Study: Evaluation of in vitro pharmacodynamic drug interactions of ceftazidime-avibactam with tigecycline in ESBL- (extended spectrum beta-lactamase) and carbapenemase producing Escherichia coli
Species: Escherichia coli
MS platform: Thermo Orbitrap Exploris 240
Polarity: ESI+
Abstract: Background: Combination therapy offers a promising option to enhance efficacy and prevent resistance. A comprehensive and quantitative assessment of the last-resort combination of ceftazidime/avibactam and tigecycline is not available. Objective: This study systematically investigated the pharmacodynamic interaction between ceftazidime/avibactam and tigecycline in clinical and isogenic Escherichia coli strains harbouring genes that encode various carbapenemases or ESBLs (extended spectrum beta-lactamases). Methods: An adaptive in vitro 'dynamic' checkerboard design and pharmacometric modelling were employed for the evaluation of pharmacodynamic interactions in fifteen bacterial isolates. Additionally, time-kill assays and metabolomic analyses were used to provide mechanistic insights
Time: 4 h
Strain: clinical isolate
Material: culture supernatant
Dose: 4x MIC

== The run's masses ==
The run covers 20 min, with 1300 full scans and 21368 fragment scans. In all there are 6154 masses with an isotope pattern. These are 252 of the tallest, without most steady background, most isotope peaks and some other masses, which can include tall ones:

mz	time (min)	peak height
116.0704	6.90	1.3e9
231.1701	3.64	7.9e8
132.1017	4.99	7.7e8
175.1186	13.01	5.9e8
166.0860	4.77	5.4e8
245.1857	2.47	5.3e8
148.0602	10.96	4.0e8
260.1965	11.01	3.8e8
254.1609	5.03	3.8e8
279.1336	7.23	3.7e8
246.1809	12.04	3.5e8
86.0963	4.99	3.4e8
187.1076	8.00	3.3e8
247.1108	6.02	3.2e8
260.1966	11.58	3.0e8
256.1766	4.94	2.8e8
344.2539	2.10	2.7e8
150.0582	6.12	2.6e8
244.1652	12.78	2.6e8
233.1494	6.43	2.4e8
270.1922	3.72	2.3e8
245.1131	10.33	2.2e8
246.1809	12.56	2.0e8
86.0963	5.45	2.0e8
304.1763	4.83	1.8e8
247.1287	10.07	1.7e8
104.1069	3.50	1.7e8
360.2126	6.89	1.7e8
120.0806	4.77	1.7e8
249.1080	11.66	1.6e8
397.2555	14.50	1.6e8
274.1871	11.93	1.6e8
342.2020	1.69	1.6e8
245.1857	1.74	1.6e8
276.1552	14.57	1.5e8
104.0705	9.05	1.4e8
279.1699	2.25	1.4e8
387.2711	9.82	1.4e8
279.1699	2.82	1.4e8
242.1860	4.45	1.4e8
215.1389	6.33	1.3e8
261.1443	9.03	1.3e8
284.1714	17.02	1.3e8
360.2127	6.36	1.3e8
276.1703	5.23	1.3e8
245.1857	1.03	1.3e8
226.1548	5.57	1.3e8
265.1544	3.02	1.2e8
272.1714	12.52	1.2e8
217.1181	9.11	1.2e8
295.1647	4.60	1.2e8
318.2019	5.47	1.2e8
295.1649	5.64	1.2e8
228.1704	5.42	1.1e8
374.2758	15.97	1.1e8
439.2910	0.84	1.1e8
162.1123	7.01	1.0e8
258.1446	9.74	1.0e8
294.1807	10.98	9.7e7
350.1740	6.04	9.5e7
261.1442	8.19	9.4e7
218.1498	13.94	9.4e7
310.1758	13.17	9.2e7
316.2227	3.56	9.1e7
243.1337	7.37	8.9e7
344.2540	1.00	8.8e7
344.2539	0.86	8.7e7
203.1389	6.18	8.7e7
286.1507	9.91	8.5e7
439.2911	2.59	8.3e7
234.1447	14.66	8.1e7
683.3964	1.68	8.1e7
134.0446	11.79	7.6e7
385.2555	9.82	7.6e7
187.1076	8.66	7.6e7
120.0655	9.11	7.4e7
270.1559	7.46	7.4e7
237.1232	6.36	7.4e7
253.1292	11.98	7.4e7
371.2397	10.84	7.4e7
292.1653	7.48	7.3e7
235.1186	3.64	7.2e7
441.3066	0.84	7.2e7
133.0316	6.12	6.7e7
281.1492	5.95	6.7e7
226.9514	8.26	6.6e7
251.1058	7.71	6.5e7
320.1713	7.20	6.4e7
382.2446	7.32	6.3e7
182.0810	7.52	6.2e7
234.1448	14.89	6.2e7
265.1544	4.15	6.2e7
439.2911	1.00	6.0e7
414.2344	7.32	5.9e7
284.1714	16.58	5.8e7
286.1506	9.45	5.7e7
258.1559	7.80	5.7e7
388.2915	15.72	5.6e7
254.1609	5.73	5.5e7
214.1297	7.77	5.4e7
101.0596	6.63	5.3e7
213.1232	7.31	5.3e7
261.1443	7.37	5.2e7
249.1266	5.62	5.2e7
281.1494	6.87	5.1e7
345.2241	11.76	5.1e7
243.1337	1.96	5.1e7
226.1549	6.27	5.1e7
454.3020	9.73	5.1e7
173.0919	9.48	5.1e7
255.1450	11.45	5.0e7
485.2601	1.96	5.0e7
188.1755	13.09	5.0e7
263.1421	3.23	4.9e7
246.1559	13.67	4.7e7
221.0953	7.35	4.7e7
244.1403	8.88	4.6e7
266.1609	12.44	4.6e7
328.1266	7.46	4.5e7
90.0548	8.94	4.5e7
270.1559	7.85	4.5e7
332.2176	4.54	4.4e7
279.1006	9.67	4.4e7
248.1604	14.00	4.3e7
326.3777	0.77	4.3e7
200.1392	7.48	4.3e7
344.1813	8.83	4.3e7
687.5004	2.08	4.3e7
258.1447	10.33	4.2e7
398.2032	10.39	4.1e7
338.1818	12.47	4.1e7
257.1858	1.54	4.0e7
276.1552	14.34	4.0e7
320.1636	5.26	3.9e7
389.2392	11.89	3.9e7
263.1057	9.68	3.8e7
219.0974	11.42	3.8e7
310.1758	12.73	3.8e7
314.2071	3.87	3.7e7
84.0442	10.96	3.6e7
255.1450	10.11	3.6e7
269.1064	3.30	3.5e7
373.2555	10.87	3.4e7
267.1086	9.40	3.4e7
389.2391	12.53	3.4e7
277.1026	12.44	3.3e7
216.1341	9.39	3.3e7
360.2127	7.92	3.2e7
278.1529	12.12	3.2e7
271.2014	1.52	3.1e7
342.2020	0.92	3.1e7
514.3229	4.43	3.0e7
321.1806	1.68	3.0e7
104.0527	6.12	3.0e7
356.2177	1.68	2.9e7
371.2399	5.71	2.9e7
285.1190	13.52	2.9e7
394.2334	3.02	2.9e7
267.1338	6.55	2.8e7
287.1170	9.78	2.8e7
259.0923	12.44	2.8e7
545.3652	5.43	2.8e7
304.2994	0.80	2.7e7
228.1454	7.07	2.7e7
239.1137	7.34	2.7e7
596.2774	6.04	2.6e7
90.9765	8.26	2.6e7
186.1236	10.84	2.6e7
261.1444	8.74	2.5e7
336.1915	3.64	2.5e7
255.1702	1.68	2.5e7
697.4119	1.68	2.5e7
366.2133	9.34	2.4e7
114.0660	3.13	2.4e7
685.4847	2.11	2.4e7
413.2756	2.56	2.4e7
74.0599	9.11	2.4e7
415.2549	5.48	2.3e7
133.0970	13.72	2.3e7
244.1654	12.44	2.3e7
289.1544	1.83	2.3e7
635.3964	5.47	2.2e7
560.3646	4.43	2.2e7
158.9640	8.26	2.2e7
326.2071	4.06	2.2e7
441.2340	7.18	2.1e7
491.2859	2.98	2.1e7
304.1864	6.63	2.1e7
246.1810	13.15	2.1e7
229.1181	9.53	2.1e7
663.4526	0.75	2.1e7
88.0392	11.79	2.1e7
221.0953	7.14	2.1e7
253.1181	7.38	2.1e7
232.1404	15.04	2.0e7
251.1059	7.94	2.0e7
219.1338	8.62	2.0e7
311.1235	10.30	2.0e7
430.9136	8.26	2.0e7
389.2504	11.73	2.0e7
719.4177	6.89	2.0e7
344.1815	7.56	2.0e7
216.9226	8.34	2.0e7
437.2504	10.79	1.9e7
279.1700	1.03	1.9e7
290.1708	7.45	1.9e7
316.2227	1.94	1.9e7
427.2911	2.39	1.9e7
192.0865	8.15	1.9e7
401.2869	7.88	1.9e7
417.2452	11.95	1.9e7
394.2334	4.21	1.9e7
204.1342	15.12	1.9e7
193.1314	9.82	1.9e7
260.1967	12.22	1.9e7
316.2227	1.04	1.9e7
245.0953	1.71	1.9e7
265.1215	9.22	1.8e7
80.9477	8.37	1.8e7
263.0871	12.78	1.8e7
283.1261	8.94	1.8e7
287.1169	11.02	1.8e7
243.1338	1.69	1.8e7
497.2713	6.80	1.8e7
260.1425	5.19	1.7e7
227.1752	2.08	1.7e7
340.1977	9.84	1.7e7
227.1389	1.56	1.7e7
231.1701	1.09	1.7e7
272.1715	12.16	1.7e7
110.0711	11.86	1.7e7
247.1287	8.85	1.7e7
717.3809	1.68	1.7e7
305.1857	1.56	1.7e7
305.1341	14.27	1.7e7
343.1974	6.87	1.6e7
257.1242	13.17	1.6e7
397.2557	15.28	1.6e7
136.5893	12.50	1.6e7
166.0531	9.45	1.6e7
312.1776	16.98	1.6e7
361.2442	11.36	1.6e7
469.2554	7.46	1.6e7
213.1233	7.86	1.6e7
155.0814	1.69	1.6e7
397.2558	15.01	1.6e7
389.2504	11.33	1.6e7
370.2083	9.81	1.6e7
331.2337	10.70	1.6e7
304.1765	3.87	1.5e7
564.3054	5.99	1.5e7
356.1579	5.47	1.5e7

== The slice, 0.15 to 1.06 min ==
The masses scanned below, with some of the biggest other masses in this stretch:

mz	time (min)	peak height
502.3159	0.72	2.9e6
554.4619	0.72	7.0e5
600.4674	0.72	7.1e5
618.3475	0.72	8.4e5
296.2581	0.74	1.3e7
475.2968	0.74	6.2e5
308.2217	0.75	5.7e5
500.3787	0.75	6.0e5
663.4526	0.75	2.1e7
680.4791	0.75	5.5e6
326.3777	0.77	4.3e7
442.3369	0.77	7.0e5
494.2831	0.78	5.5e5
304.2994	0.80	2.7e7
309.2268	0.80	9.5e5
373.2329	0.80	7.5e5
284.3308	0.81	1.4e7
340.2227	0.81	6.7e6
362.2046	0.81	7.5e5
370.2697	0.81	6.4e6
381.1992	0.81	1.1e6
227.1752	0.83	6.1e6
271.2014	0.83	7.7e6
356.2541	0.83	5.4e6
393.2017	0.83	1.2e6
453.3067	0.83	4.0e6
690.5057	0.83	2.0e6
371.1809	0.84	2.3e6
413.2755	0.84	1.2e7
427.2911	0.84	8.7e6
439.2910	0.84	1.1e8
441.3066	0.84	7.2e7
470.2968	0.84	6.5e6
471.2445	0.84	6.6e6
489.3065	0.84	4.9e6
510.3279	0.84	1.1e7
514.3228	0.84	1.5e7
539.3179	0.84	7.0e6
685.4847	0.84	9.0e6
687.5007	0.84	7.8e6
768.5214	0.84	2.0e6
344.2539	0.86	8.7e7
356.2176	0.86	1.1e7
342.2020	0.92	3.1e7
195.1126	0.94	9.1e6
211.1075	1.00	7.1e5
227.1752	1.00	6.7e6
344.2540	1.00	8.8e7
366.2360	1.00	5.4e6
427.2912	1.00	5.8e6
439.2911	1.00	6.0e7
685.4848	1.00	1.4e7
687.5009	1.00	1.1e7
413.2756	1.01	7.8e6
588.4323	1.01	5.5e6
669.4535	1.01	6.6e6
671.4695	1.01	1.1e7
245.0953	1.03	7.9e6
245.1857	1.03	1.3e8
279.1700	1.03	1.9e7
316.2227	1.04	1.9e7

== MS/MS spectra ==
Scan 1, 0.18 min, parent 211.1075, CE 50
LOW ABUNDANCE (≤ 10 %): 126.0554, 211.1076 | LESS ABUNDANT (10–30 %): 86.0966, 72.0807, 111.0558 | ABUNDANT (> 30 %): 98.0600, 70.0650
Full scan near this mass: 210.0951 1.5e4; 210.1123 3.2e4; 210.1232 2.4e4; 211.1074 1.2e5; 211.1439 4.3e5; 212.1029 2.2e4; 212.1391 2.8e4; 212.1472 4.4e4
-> Composition C10H15N2O3+; not identified further.
Chance of each structure for C10H14N2O3 [M+H]+: Cyclic-Pro-hyp, O=C1C2CC(O)CN2C(=O)C2CCCN12 0.10 | none of these 0.90
Peak assignments: 70.0650 C4H8N+ | 72.0807 C4H10N+ | 86.0966 C5H12N+ | 98.0600 C5H8NO+ | 111.0558 C5H7N2O+ | 126.0554 C6H8NO2+ loss of C4H7NO | 211.1076 C10H15N2O3+ precursor

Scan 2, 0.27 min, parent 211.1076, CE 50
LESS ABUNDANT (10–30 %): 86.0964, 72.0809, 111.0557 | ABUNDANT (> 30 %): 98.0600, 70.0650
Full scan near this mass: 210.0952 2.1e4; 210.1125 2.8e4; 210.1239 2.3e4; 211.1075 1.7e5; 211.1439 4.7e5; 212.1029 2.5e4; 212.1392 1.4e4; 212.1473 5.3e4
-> Composition C10H15N2O3+; not identified further.
Chance of each structure for C10H14N2O3 [M+H]+: Cyclic-Pro-hyp, O=C1C2CC(O)CN2C(=O)C2CCCN12 0.11 | none of these 0.89
Peak assignments: 70.0650 C4H8N+ | 72.0809 C4H10N+ | 86.0964 C5H12N+ | 98.0600 C5H8NO+ | 111.0557 C5H7N2O+

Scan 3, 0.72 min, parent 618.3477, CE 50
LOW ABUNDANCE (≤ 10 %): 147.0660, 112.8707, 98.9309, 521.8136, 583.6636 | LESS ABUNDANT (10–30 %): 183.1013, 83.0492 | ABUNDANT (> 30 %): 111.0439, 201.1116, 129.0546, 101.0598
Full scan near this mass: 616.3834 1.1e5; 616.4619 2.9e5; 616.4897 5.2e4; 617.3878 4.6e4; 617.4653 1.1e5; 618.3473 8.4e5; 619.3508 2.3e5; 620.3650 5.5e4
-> Likely (AA-BD)3 cyclic, O=C1CCCCC(=O)OCCCCOC(=O)CCCCC(=O)OCCCCOC(=O)CCCCC(=O)OCCCCO1 (C30H48O12, [M+NH4]+).
Chance of each structure for C30H48O12 [M+NH4]+: (AA-BD)3 cyclic, O=C1CCCCC(=O)OCCCCOC(=O)CCCCC(=O)OCCCCOC(=O)CCCCC(=O)OCCCCO1 0.75 | none of these 0.25
Peak assignments: 83.0492 C5H7O+ | 101.0598 C5H9O2+ | 111.0439 C6H7O2+ | 129.0546 C6H9O3+ | 147.0660 C6H11O4+ | 183.1013 C10H15O3+ | 201.1116 C10H17O4+

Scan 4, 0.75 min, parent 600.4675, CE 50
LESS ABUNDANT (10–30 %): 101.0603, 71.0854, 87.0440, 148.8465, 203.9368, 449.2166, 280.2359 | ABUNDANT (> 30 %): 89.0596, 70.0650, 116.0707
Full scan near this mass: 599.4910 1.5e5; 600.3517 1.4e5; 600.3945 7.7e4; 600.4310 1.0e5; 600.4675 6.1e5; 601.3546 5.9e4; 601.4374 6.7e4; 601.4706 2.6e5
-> Best ion formula, uncertain: C30H66NO10+.
Peak assignments: 71.0854 C5H11+ | 87.0440 C4H7O2+ | 89.0596 C4H9O2+ | 101.0603 C5H9O2+

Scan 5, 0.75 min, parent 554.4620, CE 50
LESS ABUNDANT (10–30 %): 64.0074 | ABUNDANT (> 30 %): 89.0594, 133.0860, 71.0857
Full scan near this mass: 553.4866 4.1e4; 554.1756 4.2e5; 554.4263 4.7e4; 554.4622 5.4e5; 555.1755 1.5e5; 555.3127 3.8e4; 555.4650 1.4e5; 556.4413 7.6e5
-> Tentatively CCCCCCCCCCOCCOCCOCCOCCOCCOCCOCCOCCCCC or a related isomer (C29H60O8, [M+NH4]+).
Peak assignments: 71.0857 C5H11+

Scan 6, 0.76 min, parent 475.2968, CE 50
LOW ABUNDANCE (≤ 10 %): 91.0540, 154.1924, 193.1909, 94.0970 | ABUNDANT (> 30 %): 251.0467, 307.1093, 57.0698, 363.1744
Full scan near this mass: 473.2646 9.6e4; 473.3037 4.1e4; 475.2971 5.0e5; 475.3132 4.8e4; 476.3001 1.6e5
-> [M+H]+ of C28H43O4P; best candidate, uncertain: bis(2,4-ditert-butylphenyl) hydrogen phosphate, CC(C)(C)c1ccc(OP(=O)(O)Oc2ccc(C(C)(C)C)cc2C(C)(C)C)c(C(C)(C)C)c1. Likely class: Organic phosphoric acids and derivatives.
Chance of each structure for C28H43O4P [M+H]+: bis(2,4-ditert-butylphenyl) hydrogen phosphate, CC(C)(C)c1ccc(OP(=O)(O)Oc2ccc(C(C)(C)C)cc2C(C)(C)C)c(C(C)(C)C)c1 0.53 | none of these 0.47
Peak assignments: 57.0698 C4H9+ | 91.0540 C7H7+ | 251.0467 C12H12O4P+ | 307.1093 C16H20O4P+

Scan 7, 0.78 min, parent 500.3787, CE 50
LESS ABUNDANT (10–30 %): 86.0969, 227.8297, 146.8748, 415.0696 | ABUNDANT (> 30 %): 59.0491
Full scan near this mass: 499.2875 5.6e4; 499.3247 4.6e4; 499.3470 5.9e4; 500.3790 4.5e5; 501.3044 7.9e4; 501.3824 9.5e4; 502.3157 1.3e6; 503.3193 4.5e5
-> Likely PPG (8), CC(O)COC(C)COC(C)COC(C)COC(C)COC(C)COC(C)COC(C)CO (C24H50O9, [M+NH4]+). Likely class: Organooxygen compounds. A better scan would help confirm this.
Chance of each structure for C24H50O9 [M+NH4]+: PPG (8), CC(O)COC(C)COC(C)COC(C)COC(C)COC(C)COC(C)COC(C)CO 0.74 | none of these 0.26
Peak assignments: 59.0491 C3H7O+

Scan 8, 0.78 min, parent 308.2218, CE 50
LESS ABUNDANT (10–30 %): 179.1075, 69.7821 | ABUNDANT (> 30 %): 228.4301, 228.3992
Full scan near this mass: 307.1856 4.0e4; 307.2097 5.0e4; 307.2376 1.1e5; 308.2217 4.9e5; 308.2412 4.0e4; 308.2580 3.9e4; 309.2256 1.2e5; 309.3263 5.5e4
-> Composition C18H30NO3+; not identified further. A better scan would help confirm this. Some main peaks are unassigned, so the spectrum may be mixed.

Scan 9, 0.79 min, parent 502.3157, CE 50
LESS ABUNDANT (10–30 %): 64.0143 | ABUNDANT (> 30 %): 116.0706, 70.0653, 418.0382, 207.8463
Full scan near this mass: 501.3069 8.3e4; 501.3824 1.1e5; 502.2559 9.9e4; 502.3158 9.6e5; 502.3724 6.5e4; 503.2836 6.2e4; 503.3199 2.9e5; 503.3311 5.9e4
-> Best ion formula, uncertain: C29H44NO6+.
Peak assignments: 70.0653 C4H8N+ | 116.0706 C5H10NO2+

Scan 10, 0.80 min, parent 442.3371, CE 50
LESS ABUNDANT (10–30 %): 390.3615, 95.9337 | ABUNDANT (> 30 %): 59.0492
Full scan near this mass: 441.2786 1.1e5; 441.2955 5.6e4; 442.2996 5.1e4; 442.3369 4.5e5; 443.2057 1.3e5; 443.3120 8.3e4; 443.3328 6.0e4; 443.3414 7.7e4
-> [M+NH4]+ of C21H44O8; best candidate, uncertain: PPG (7), CC(O)COC(C)COC(C)COC(C)COC(C)COC(C)COC(C)CO. This ion alone may not settle the call.
Peak assignments: 59.0492 C3H7O+

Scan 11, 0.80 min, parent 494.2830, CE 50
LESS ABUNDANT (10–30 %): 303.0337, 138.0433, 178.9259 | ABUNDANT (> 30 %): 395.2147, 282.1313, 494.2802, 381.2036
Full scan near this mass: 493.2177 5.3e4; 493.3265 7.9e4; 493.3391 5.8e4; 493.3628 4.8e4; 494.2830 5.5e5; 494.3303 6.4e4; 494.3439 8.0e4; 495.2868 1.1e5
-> Tentative formulas, best first: C23H41N3NaO7+ 0.24. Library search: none.

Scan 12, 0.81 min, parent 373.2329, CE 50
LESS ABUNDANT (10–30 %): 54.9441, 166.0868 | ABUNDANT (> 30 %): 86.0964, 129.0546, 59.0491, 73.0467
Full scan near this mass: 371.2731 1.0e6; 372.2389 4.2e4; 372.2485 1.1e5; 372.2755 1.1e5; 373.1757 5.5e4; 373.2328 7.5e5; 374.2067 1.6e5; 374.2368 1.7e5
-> Likely formula C18H32N2O6 ([M+H]+, ion C18H33N2O6+). Likely class: Carboxylic acids and derivatives. A better scan would help confirm this.
Peak assignments: 59.0491 C3H7O+ | 86.0964 C5H12N+ | 129.0546 C6H9O3+ | 166.0868 C9H12NO2+

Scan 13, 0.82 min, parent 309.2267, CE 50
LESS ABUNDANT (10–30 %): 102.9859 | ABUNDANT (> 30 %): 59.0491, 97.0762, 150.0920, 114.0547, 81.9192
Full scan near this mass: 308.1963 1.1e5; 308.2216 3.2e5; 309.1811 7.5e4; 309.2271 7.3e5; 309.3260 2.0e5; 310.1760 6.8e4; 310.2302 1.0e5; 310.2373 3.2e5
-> Best ion formula, uncertain: C15H33O6+. A better scan would help confirm this.

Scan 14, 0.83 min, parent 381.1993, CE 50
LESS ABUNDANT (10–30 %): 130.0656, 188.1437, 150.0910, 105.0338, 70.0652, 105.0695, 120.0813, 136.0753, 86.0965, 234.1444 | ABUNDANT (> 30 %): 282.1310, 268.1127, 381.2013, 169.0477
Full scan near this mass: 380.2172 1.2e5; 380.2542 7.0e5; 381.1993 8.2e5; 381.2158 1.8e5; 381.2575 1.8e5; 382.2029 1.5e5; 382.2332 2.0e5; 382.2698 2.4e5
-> Likely formula C17H30N2O6 ([M+Na]+, ion C17H30N2NaO6+). This ion alone may not settle the call.
Peak assignments: 70.0652 C4H8N+ | 86.0965 C5H12N+ | 105.0338 C7H5O+ | 105.0695 C8H9+ | 120.0813 C8H10N+ | 130.0656 C9H8N+ | 136.0753 C8H10NO+ | 150.0910 C9H12NO+ | 169.0477 C6H10NaO4+ | 188.1437 C13H18N+ | 282.1310 C12H21NNaO5+ loss of C5H9NO | 381.2013 C17H30N2NaO6+ precursor

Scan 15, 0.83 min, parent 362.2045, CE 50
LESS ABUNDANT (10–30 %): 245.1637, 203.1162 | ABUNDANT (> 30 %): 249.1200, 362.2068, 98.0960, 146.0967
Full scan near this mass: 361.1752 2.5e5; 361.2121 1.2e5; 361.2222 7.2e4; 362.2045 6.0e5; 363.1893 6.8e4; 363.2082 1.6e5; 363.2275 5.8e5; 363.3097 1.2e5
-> Best ion formula, uncertain: C17H29N3NaO4+. Likely class: Carboxylic acids and derivatives. This ion alone may not settle the call.
Peak assignments: 98.0960 C6H12N+ | 146.0967 C10H12N+ | 203.1162 C10H16N2NaO+ | 245.1637 C15H21N2O+ | 249.1200 C11H18N2NaO3+ | 362.2068 C17H29N3NaO4+ precursor

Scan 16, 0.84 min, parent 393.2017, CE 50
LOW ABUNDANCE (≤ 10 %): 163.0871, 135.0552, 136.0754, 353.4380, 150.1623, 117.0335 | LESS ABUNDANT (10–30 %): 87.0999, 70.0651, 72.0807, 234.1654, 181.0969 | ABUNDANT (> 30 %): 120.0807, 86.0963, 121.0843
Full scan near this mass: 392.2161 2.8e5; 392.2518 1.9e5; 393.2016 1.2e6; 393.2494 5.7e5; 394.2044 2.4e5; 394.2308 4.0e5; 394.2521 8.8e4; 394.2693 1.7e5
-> Fragments with one fitting formula: 136.0754 C8H10NO+, 120.0807 C8H10N+, 86.0963 C5H12N+, 72.0807 C4H10N+, 70.0651 C4H8N+. No formula scored well. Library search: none.

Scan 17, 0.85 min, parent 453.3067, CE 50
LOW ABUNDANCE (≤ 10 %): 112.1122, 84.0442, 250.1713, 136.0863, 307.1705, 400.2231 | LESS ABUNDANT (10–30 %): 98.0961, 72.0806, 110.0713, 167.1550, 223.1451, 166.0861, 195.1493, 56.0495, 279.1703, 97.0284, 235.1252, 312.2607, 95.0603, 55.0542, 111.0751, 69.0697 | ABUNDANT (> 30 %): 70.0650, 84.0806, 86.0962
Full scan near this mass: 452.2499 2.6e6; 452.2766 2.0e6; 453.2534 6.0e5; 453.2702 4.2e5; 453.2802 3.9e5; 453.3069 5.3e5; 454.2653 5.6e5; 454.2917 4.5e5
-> Fragments with one fitting formula: 166.0861 C9H12NO2+, 112.1122 C7H14N+, 110.0713 C5H8N3+, 98.0961 C6H12N+, 97.0284 C5H5O2+, 95.0603 C5H7N2+, 86.0962 C5H12N+, 84.0806 C5H10N+, 84.0442 C4H6NO+, 72.0806 C4H10N+, 70.0650 C4H8N+, 69.0697 C5H9+, 56.0495 C3H6N+, 55.0542 C4H7+. Tentative formulas, best first: C23H41N4O5+ 0.45. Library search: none. The spectrum may be mixed.

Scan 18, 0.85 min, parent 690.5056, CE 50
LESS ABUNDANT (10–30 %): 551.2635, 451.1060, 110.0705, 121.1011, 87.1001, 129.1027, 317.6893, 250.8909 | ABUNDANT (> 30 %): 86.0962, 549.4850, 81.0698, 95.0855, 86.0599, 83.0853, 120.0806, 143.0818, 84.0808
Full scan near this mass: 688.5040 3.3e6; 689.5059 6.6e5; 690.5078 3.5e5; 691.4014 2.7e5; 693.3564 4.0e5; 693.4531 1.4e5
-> Probably PE 32:1, C37H72NO8P, as [M+H]+.
Peak assignments: 81.0698 C6H9+ | 83.0853 C6H11+ | 84.0808 C5H10N+ | 86.0599 C4H8NO+ | 86.0962 C5H12N+ | 95.0855 C7H11+ | 120.0806 C8H10N+ | 121.1011 C9H13+

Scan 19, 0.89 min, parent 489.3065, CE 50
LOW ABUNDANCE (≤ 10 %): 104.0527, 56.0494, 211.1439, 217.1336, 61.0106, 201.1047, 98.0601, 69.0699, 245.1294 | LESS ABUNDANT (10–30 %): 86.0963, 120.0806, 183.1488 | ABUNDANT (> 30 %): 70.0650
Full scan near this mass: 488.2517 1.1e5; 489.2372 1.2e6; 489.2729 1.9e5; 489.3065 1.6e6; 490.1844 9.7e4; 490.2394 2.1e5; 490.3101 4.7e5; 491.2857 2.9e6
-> Best ion formula, uncertain: C26H41N4O5+. Likely class: Polypeptides.
Peak assignments: 56.0494 C3H6N+ | 70.0650 C4H8N+ | 86.0963 C5H12N+ | 120.0806 C8H10N+ | 183.1488 C10H19N2O+ | 211.1439 C11H19N2O2+ | 217.1336 C13H17N2O+

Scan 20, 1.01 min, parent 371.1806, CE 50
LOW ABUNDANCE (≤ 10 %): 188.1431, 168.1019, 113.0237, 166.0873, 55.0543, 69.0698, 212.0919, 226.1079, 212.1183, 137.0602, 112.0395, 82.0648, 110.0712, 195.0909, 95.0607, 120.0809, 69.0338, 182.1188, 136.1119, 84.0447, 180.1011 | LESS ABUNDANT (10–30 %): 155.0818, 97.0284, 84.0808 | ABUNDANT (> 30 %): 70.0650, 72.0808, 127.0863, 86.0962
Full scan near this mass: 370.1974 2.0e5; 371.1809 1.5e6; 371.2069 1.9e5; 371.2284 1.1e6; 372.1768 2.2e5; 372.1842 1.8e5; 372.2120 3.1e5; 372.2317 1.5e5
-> Best ion formula, uncertain: C17H27N2O7+.
Peak assignments: 55.0543 C4H7+ | 69.0338 C4H5O+ | 69.0698 C5H9+ | 70.0650 C4H8N+ | 72.0808 C4H10N+ | 82.0648 C5H8N+ | 84.0447 C4H6NO+ | 84.0808 C5H10N+ | 86.0962 C5H12N+ | 95.0607 C5H7N2+ | 97.0284 C5H5O2+ | 112.0395 C5H6NO2+ | 113.0237 C5H5O3+ | 120.0809 C8H10N+ | 127.0863 C6H11N2O+ | 136.1119 C9H14N+ | 137.0602 C8H9O2+ | 155.0818 C7H11N2O2+ | 168.1019 C9H14NO2+ | 188.1431 C13H18N+ | 195.0909 C13H11N2+ | 212.0919 C10H14NO4+ | 226.1079 C11H16NO4+

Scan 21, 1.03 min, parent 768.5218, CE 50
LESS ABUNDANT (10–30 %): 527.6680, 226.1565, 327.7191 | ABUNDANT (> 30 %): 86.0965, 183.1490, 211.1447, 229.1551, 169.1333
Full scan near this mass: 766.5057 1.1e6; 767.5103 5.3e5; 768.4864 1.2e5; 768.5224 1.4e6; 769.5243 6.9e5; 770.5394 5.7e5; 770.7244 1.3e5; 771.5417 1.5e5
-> Fragments with one fitting formula: 169.1333 C9H17N2O+, 86.0965 C5H12N+. No formula scored well. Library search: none.

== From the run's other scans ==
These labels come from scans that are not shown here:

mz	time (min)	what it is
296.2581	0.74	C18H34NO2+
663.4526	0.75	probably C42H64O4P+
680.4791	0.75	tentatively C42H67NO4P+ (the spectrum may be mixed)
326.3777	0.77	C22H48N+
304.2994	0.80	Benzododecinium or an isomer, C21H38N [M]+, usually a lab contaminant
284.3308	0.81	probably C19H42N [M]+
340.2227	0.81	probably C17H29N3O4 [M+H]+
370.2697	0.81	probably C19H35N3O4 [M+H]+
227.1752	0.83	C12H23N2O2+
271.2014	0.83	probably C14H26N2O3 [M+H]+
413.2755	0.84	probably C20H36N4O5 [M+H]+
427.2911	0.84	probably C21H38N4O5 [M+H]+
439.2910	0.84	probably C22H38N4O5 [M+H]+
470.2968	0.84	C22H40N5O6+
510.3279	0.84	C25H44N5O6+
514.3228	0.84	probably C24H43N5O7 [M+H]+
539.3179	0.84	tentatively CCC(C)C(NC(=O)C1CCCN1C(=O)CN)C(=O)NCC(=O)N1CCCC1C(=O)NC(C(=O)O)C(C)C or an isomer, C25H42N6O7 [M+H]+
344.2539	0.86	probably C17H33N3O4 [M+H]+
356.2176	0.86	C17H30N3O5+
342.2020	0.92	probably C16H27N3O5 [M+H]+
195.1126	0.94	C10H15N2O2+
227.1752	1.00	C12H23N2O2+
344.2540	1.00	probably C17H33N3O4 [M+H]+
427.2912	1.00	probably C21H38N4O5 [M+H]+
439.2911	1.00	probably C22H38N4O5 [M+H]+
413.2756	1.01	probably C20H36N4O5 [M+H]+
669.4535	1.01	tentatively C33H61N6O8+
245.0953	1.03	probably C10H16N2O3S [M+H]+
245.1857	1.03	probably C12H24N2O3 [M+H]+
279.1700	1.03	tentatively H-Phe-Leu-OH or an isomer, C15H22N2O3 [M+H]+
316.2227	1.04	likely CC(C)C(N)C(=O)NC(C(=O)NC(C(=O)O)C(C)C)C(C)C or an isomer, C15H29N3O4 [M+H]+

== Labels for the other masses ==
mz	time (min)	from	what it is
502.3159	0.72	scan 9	tentatively C29H44NO6+
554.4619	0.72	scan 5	tentatively CCCCCCCCCCOCCOCCOCCOCCOCCOCCOCCOCCCCC or an isomer, C29H60O8 [M+NH4]+, usually a lab contaminant
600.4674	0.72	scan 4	tentatively C30H66NO10+
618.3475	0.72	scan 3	likely (AA-BD)3 cyclic, C30H48O12 [M+NH4]+, usually a lab contaminant
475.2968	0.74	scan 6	tentatively bis(2,4-ditert-butylphenyl) hydrogen phosphate, C28H43O4P [M+H]+, usually a lab contaminant
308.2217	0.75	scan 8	probably C18H30NO3+ (the spectrum may be mixed)
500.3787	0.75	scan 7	likely PPG (8), C24H50O9 [M+NH4]+, usually a lab contaminant
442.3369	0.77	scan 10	tentatively PPG (7), C21H44O8 [M+NH4]+, usually a lab contaminant
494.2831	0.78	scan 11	not assigned
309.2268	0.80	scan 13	tentatively C15H33O6+
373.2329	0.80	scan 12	probably C18H32N2O6 [M+H]+
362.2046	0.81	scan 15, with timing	probably [M+Na]+ of the molecule that gives 340.2227 (C17H29N3O4)
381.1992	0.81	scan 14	probably C17H30N2O6 [M+Na]+
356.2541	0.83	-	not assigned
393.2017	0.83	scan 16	not assigned
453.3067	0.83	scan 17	not assigned
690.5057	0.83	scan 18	likely PE 32:1, C37H72NO8P [M+H]+
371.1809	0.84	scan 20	tentatively C17H27N2O7+
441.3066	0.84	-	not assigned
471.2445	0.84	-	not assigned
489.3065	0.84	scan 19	tentatively C26H41N4O5+
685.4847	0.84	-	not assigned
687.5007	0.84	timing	probably [2M+H]+ of the molecule that gives 344.2539 (C17H33N3O4)
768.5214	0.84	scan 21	not assigned
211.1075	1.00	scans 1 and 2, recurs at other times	C10H15N2O3+ (perhaps background, or a peak's tail)
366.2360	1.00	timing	probably [M+Na]+ of the molecule that gives 344.2540 (C17H33N3O4)
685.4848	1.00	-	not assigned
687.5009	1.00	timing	probably [2M+H]+ of the molecule that gives 344.2540 (C17H33N3O4)
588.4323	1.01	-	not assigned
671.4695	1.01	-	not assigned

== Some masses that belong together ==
- At 0.81 min, 2 masses probably come from one molecule, C17H29N3O4: 340.2227 [M+H]+ and 362.2046 [M+Na]+.
- At 0.86 min, 2 masses probably come from one molecule, C17H33N3O4: 344.2539 [M+H]+ and 687.5007 [2M+H]+.
- At 1.00 min, 3 masses probably come from one molecule, C17H33N3O4: 344.2540 [M+H]+, 366.2360 [M+Na]+ and 687.5009 [2M+H]+.